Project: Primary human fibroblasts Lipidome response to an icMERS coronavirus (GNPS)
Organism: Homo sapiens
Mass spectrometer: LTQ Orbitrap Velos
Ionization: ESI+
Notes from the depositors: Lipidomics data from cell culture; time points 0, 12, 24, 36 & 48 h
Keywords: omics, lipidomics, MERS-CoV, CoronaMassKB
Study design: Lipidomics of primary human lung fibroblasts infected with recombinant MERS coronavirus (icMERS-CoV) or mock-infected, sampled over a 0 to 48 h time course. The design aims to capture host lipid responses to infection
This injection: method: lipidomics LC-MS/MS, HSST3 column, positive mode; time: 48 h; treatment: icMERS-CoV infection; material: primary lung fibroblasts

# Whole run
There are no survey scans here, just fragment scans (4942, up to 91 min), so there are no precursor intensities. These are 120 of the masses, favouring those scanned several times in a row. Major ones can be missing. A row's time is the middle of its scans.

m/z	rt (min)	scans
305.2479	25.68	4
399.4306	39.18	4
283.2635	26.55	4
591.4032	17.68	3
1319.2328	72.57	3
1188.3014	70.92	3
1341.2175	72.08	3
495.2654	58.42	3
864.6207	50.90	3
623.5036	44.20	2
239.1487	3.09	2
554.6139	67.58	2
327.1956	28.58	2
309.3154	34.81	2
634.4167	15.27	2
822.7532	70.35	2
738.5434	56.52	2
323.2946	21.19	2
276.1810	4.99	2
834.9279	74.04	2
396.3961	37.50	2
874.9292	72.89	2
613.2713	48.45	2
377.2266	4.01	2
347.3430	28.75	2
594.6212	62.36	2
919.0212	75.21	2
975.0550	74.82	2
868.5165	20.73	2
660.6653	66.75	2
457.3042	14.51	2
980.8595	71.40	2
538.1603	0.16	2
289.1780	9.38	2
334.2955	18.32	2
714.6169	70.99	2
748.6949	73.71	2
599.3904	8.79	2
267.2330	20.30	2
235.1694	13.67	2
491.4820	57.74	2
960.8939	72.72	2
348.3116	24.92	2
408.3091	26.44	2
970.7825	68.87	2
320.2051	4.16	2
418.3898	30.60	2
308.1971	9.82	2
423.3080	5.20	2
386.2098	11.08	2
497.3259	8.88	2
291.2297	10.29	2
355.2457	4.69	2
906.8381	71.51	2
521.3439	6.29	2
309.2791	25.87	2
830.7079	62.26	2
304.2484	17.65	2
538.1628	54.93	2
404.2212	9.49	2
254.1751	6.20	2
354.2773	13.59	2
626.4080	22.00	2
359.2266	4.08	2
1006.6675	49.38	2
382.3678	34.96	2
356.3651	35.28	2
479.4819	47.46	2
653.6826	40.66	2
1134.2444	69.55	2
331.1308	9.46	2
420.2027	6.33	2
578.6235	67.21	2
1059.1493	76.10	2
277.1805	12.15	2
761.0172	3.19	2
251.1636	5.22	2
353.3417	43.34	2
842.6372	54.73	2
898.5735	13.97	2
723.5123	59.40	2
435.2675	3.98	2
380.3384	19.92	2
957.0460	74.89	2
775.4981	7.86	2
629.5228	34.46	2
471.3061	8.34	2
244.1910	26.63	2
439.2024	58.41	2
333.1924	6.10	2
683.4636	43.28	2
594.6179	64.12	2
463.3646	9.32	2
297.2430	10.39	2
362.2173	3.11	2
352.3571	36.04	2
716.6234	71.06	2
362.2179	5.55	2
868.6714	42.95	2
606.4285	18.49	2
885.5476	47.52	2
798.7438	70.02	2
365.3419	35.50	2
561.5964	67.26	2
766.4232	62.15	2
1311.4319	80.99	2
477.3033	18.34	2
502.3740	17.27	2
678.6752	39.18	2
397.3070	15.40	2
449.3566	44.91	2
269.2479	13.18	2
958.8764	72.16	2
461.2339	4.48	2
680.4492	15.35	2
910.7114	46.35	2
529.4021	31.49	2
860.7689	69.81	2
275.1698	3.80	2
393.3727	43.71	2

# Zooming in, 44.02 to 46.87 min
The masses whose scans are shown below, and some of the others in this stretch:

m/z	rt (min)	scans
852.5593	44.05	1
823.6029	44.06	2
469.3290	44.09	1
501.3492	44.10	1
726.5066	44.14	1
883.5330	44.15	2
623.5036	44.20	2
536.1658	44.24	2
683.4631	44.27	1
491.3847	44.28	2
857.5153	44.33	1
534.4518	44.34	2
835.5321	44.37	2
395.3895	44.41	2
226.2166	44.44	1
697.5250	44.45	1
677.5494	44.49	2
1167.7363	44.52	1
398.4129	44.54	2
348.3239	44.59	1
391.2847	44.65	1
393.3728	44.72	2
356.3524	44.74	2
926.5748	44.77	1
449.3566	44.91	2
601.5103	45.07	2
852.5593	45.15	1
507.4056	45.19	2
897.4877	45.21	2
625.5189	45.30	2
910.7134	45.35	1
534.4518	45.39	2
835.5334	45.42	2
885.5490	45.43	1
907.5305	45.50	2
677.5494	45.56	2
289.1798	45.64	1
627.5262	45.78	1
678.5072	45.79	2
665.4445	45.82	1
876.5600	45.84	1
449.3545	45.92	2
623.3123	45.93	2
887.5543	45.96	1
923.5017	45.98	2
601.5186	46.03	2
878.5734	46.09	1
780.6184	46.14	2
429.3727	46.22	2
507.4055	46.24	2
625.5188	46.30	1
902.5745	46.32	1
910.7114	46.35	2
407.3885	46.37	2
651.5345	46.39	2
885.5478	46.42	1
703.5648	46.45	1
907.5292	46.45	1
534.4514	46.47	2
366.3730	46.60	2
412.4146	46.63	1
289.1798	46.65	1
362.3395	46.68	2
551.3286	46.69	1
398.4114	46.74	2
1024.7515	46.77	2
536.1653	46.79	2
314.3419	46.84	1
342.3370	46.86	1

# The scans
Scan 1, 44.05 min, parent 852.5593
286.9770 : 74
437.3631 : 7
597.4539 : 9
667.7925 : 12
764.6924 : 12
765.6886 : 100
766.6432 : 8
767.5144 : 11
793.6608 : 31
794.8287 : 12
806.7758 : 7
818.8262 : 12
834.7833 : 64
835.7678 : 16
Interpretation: Ion formula probably C43H83NO13P+. This ion alone may not settle the call. Much of the strong signal is not assigned to this ion.

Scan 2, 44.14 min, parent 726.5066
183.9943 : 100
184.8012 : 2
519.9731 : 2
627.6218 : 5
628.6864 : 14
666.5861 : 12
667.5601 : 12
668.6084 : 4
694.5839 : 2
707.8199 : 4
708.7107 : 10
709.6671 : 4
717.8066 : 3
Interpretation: A weak lead: PC 32:4, C40H72NO8P, [M+H]+.

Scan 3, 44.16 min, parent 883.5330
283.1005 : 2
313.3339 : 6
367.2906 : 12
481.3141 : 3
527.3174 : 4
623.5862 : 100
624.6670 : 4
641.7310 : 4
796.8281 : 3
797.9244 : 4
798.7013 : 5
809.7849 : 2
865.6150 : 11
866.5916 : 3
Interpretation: Ion formula probably C47H80O13P+. A better scan would help confirm this. Much of the strong signal is not assigned to this ion.

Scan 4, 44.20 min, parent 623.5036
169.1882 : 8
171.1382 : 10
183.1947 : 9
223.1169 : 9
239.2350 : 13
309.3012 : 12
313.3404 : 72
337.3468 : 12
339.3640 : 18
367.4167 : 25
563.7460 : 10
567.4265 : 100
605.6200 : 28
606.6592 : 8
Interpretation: The ion is C41H67O4+. A better scan would help confirm this. Much of the strong signal is not assigned to this ion.

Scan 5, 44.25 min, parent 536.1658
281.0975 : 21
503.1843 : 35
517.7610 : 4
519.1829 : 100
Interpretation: Reads as siloxane background ion. A better scan would help confirm this.

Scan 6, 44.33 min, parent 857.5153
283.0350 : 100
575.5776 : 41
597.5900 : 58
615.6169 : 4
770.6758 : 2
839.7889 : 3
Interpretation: A weak lead: PI 34:2, C43H79O13P, [M+Na]+. A better scan would help confirm this.
Peak formulas, by exact mass:
  575.5776: C39H75O2+

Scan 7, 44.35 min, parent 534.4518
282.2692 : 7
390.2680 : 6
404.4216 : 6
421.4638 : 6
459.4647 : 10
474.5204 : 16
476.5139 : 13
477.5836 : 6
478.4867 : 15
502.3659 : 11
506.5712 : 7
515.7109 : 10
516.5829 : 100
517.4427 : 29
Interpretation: Ion formula probably C33H60NO4+. A better scan would help confirm this.

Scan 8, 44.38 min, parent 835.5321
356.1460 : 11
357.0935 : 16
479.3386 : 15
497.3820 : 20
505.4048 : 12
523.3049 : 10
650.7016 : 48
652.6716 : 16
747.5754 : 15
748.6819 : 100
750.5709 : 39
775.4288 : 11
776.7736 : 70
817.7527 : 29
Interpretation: Appears at about the same time as scan 6, and together they fit one molecule, C43H79O13P, as [M+Na]+ there and [M+H]+ here. Going by this scan only: Ion formula probably C48H76NaO10+. Much of the strong signal is not assigned to this ion.

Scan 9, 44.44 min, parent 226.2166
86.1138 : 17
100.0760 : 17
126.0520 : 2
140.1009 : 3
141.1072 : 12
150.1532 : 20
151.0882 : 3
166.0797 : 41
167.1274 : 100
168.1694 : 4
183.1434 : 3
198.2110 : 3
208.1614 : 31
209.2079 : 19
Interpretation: Ion formula probably C14H28NO+. A better scan would help confirm this. Much of the strong signal is not assigned to this ion.

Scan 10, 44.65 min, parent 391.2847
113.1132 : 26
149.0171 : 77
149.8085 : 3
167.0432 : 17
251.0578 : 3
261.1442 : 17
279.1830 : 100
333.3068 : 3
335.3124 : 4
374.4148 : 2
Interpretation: Ion formula probably C24H39O4+. A better scan would help confirm this. Much of the strong signal is not assigned to this ion.

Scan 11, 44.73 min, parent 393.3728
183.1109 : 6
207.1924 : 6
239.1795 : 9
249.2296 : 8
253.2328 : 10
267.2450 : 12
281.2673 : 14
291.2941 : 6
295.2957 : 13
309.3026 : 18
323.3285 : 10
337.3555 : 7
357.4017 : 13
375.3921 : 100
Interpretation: Ion formula probably C26H49O2+. A better scan would help confirm this. Much of the strong signal is not assigned to this ion.

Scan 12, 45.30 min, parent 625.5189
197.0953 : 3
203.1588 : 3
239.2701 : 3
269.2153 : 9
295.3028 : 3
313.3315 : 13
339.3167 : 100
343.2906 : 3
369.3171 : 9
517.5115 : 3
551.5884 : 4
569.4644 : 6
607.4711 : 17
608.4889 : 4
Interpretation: The ion is C41H69O4+. A better scan would help confirm this. Much of the strong signal is not assigned to this ion.

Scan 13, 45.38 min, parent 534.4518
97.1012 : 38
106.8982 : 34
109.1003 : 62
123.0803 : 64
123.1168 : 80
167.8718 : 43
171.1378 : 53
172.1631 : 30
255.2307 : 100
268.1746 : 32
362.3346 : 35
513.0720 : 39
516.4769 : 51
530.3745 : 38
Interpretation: Ion formula probably C33H60NO4+.
Peak formulas, by exact mass:
  97.1012: C7H13+
  109.1003: C8H13+
  123.0803: C8H11O+
  123.1168: C9H15+
  171.1378: C10H19O2+
  255.2307: C16H31O2+

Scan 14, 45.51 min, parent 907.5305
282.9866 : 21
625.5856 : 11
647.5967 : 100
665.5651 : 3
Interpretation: Likely formula C47H81O13P ([M+Na]+, ion C47H81NaO13P+). A better scan would help confirm this.
Peak formulas, by exact mass:
  647.5967: C42H79O4+

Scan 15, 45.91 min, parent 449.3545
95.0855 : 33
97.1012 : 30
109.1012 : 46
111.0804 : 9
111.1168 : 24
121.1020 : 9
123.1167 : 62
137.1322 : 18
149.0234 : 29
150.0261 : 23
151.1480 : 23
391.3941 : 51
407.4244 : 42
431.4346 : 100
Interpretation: Low-mass fragments fit 151.1480 C11H19+, 137.1322 C10H17+, 123.1167 C9H15+, 121.1020 C9H13+, 111.1168 C8H15+, 109.1012 C8H13+, 97.1012 C7H13+, 95.0855 C7H11+. Formula: undetermined. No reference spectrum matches.

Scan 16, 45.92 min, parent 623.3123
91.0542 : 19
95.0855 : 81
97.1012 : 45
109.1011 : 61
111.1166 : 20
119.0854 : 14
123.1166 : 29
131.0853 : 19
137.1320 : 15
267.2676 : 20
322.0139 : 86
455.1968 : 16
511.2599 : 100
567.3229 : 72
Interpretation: Low-mass fragments fit 137.1320 C10H17+, 131.0853 C10H11+, 123.1166 C9H15+, 119.0854 C9H11+, 111.1166 C8H15+, 109.1011 C8H13+, 97.1012 C7H13+, 95.0855 C7H11+, 91.0542 C7H7+. Possible markers: 91.0542 (benzyl or tropylium). Formula: undetermined. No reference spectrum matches.

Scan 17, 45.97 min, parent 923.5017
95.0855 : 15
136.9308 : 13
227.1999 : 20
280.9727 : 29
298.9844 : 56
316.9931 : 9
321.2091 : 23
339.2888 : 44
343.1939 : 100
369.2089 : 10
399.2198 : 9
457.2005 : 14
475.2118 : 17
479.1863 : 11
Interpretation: Low-mass fragments fit 95.0855 C7H11+. Formula: undetermined. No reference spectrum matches.

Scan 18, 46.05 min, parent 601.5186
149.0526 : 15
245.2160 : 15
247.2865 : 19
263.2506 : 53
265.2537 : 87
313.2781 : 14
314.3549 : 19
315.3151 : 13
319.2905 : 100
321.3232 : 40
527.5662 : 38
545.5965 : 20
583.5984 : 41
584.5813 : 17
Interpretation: Ion formula probably C39H69O4+. A better scan would help confirm this.

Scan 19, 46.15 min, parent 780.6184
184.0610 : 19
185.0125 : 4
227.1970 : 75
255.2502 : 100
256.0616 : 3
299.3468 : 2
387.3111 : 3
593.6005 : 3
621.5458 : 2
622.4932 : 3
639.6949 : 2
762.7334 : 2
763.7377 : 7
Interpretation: The ion is C42H86NO11+. A better scan would help confirm this. Much of the strong signal is not assigned to this ion.

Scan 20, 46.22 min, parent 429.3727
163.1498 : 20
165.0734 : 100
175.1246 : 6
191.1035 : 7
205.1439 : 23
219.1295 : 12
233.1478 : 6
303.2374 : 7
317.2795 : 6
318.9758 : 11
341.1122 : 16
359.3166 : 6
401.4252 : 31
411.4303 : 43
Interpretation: Ion formula probably C29H49O2+. A better scan would help confirm this. Much of the strong signal is not assigned to this ion.

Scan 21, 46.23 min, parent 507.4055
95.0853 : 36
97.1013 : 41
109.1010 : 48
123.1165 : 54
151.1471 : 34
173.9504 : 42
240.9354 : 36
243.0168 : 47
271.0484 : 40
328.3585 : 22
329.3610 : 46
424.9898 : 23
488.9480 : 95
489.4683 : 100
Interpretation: Low-mass fragments fit 123.1165 C9H15+, 109.1010 C8H13+, 97.1013 C7H13+, 95.0853 C7H11+. Formula: undetermined. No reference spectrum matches.

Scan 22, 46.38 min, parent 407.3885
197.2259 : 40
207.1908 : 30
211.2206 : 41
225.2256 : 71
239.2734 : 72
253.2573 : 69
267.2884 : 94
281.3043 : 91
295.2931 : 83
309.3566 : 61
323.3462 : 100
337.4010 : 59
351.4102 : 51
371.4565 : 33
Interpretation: The ion is C27H51O2+. A better scan would help confirm this. Much of the strong signal is not assigned to this ion.

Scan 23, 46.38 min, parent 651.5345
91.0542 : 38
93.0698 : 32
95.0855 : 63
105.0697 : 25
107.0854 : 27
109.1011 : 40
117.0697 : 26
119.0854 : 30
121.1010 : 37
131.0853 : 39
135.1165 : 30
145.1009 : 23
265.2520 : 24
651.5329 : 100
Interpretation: Likely formula C43H72O5 ([M+H-H2O]+, ion C43H71O4+).
Peak formulas, by exact mass:
  91.0542: C7H7+
  93.0698: C7H9+
  95.0855: C7H11+
  105.0697: C8H9+
  107.0854: C8H11+
  109.1011: C8H13+
  117.0697: C9H9+
  119.0854: C9H11+
  121.1010: C9H13+
  131.0853: C10H11+
  135.1165: C10H15+
  145.1009: C11H13+
  265.2520: C18H33O+
  651.5329: C43H71O4+ precursor

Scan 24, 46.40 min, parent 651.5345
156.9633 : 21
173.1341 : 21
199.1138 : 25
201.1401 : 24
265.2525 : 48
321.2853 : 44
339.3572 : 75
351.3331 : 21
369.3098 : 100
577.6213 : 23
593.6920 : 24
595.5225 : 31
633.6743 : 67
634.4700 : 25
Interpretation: Ion formula probably C43H71O4+. A better scan would help confirm this.

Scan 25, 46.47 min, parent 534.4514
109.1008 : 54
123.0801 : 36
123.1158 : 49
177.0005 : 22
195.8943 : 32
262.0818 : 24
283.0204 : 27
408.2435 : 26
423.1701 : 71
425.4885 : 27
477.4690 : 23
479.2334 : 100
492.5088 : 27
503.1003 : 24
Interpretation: Ion formula probably C33H60NO4+. A better scan would help confirm this.

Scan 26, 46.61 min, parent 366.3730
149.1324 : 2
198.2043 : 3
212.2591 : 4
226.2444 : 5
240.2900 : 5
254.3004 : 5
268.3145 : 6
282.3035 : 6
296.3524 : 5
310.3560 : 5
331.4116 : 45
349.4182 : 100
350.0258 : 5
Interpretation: The ion is C24H48NO+. A better scan would help confirm this. Much of the strong signal is not assigned to this ion.

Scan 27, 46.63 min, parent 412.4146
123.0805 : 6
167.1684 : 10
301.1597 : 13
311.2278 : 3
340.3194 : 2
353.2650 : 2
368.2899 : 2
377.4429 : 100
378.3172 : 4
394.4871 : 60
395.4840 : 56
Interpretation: Ion formula probably C26H54NO2+. A better scan would help confirm this. Much of the strong signal is not assigned to this ion.

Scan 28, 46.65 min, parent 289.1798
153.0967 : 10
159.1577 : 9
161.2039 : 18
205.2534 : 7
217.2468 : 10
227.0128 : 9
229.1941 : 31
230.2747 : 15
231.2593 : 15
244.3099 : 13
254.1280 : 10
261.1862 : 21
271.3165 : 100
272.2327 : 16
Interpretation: Ion formula probably C18H25O3+.

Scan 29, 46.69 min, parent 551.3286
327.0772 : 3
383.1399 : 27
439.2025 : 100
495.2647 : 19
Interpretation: Tentatively bis(2,4-ditert-butylphenyl) phenyl phosphate, CC(C)(C)c1ccc(OP(=O)(Oc2ccccc2)Oc2ccc(C(C)(C)C)cc2C(C)(C)C)c(C(C)(C)C)c1 or a related isomer (C34H47O4P, [M+H]+).
Peak formulas, by exact mass:
  383.1399: C22H24O4P+
  439.2025: C26H32O4P+
  495.2647: C30H40O4P+
Candidates for C34H47O4P [M+H]+, with the chance of each:
  bis(2,4-ditert-butylphenyl) phenyl phosphate, CC(C)(C)c1ccc(OP(=O)(Oc2ccccc2)Oc2ccc(C(C)(C)C)cc2C(C)(C)C)c(C(C)(C)C)c1 34%
  not listed 66%

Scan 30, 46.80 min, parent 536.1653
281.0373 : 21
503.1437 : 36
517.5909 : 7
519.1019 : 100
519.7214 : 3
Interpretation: Reads as siloxane background ion. A better scan would help confirm this.

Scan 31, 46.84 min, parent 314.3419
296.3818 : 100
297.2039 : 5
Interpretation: Ion formula probably C20H44NO+. A better scan would help confirm this.

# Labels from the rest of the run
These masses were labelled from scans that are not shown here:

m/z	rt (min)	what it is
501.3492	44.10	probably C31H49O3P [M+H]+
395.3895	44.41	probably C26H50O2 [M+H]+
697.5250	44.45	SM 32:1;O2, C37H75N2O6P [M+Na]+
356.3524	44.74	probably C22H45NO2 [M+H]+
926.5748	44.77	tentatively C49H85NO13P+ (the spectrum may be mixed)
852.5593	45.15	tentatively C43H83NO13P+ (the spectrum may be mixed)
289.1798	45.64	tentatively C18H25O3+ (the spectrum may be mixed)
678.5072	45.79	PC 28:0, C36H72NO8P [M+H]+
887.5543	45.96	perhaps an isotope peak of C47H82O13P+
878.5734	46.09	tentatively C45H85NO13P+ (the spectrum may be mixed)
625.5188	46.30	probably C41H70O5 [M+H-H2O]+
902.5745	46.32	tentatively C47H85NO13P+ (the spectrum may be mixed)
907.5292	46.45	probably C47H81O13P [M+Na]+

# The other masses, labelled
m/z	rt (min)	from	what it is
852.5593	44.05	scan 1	tentatively C43H83NO13P+ (the spectrum may be mixed)
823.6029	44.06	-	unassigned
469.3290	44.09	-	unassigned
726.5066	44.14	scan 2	tentatively PC 32:4, C40H72NO8P [M+H]+
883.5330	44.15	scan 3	tentatively C47H80O13P+ (the spectrum may be mixed)
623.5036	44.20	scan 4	probably C41H67O4+ (the spectrum may be mixed)
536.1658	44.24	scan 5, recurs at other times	probably a siloxane background ion (perhaps background, or a peak's tail)
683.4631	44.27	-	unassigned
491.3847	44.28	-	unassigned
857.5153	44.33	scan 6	tentatively PI 34:2, C43H79O13P [M+Na]+
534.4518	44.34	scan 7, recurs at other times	tentatively C33H60NO4+ (perhaps background, or a peak's tail)
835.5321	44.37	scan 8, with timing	tentatively C48H76NaO10+ (the spectrum may be mixed), though it may just be [M+H]+ of the molecule that gives 857.5153 (tentatively PI 34:2)
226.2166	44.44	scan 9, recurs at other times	tentatively C14H28NO+ (the spectrum may be mixed) (perhaps background, or a peak's tail)
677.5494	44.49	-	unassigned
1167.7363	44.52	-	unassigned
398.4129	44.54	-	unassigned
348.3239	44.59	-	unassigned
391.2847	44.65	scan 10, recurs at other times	tentatively C24H39O4+ (the spectrum may be mixed) (perhaps background, or a peak's tail)
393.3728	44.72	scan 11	tentatively C26H49O2+ (the spectrum may be mixed)
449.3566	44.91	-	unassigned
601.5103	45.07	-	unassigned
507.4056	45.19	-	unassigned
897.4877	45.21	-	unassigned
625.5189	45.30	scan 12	probably C41H69O4+ (the spectrum may be mixed)
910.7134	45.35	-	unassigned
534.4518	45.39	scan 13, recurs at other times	tentatively C33H60NO4+ (perhaps background, or a peak's tail)
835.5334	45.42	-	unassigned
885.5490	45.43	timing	probably [M+H]+ of the molecule that gives 907.5305 (C47H81O13P)
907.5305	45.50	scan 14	probably C47H81O13P [M+Na]+
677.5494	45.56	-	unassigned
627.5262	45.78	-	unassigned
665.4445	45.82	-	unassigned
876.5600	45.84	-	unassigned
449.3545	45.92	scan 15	unassigned
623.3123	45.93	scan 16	unassigned
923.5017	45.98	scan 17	unassigned
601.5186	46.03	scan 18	tentatively C39H69O4+
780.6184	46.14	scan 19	probably C42H86NO11+ (the spectrum may be mixed)
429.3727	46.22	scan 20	tentatively C29H49O2+ (the spectrum may be mixed)
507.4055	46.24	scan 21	unassigned
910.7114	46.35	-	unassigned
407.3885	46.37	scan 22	probably C27H51O2+ (the spectrum may be mixed)
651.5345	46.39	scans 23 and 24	probably C43H72O5 [M+H-H2O]+
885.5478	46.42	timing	probably [M+H]+ of the molecule that gives 907.5292 (C47H81O13P)
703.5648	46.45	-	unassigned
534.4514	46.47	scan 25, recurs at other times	tentatively C33H60NO4+ (perhaps background, or a peak's tail)
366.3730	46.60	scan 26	probably C24H48NO+ (the spectrum may be mixed)
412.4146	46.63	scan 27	tentatively C26H54NO2+ (the spectrum may be mixed)
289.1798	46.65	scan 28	tentatively C18H25O3+
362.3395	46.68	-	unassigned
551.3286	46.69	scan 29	tentatively bis(2,4-ditert-butylphenyl) phenyl phosphate or an isomer, C34H47O4P [M+H]+, usually a lab contaminant
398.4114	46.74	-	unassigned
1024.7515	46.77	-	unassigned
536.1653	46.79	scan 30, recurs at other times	probably a siloxane background ion (perhaps background, or a peak's tail)
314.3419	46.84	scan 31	tentatively C20H44NO+
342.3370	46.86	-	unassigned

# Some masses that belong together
- At 45.50 min, 2 masses probably come from one molecule, C47H81O13P: 907.5305 [M+Na]+ and 885.5490 [M+H]+.
- At 46.45 min, 2 masses probably come from one molecule, C47H81O13P: 907.5292 [M+Na]+ and 885.5478 [M+H]+.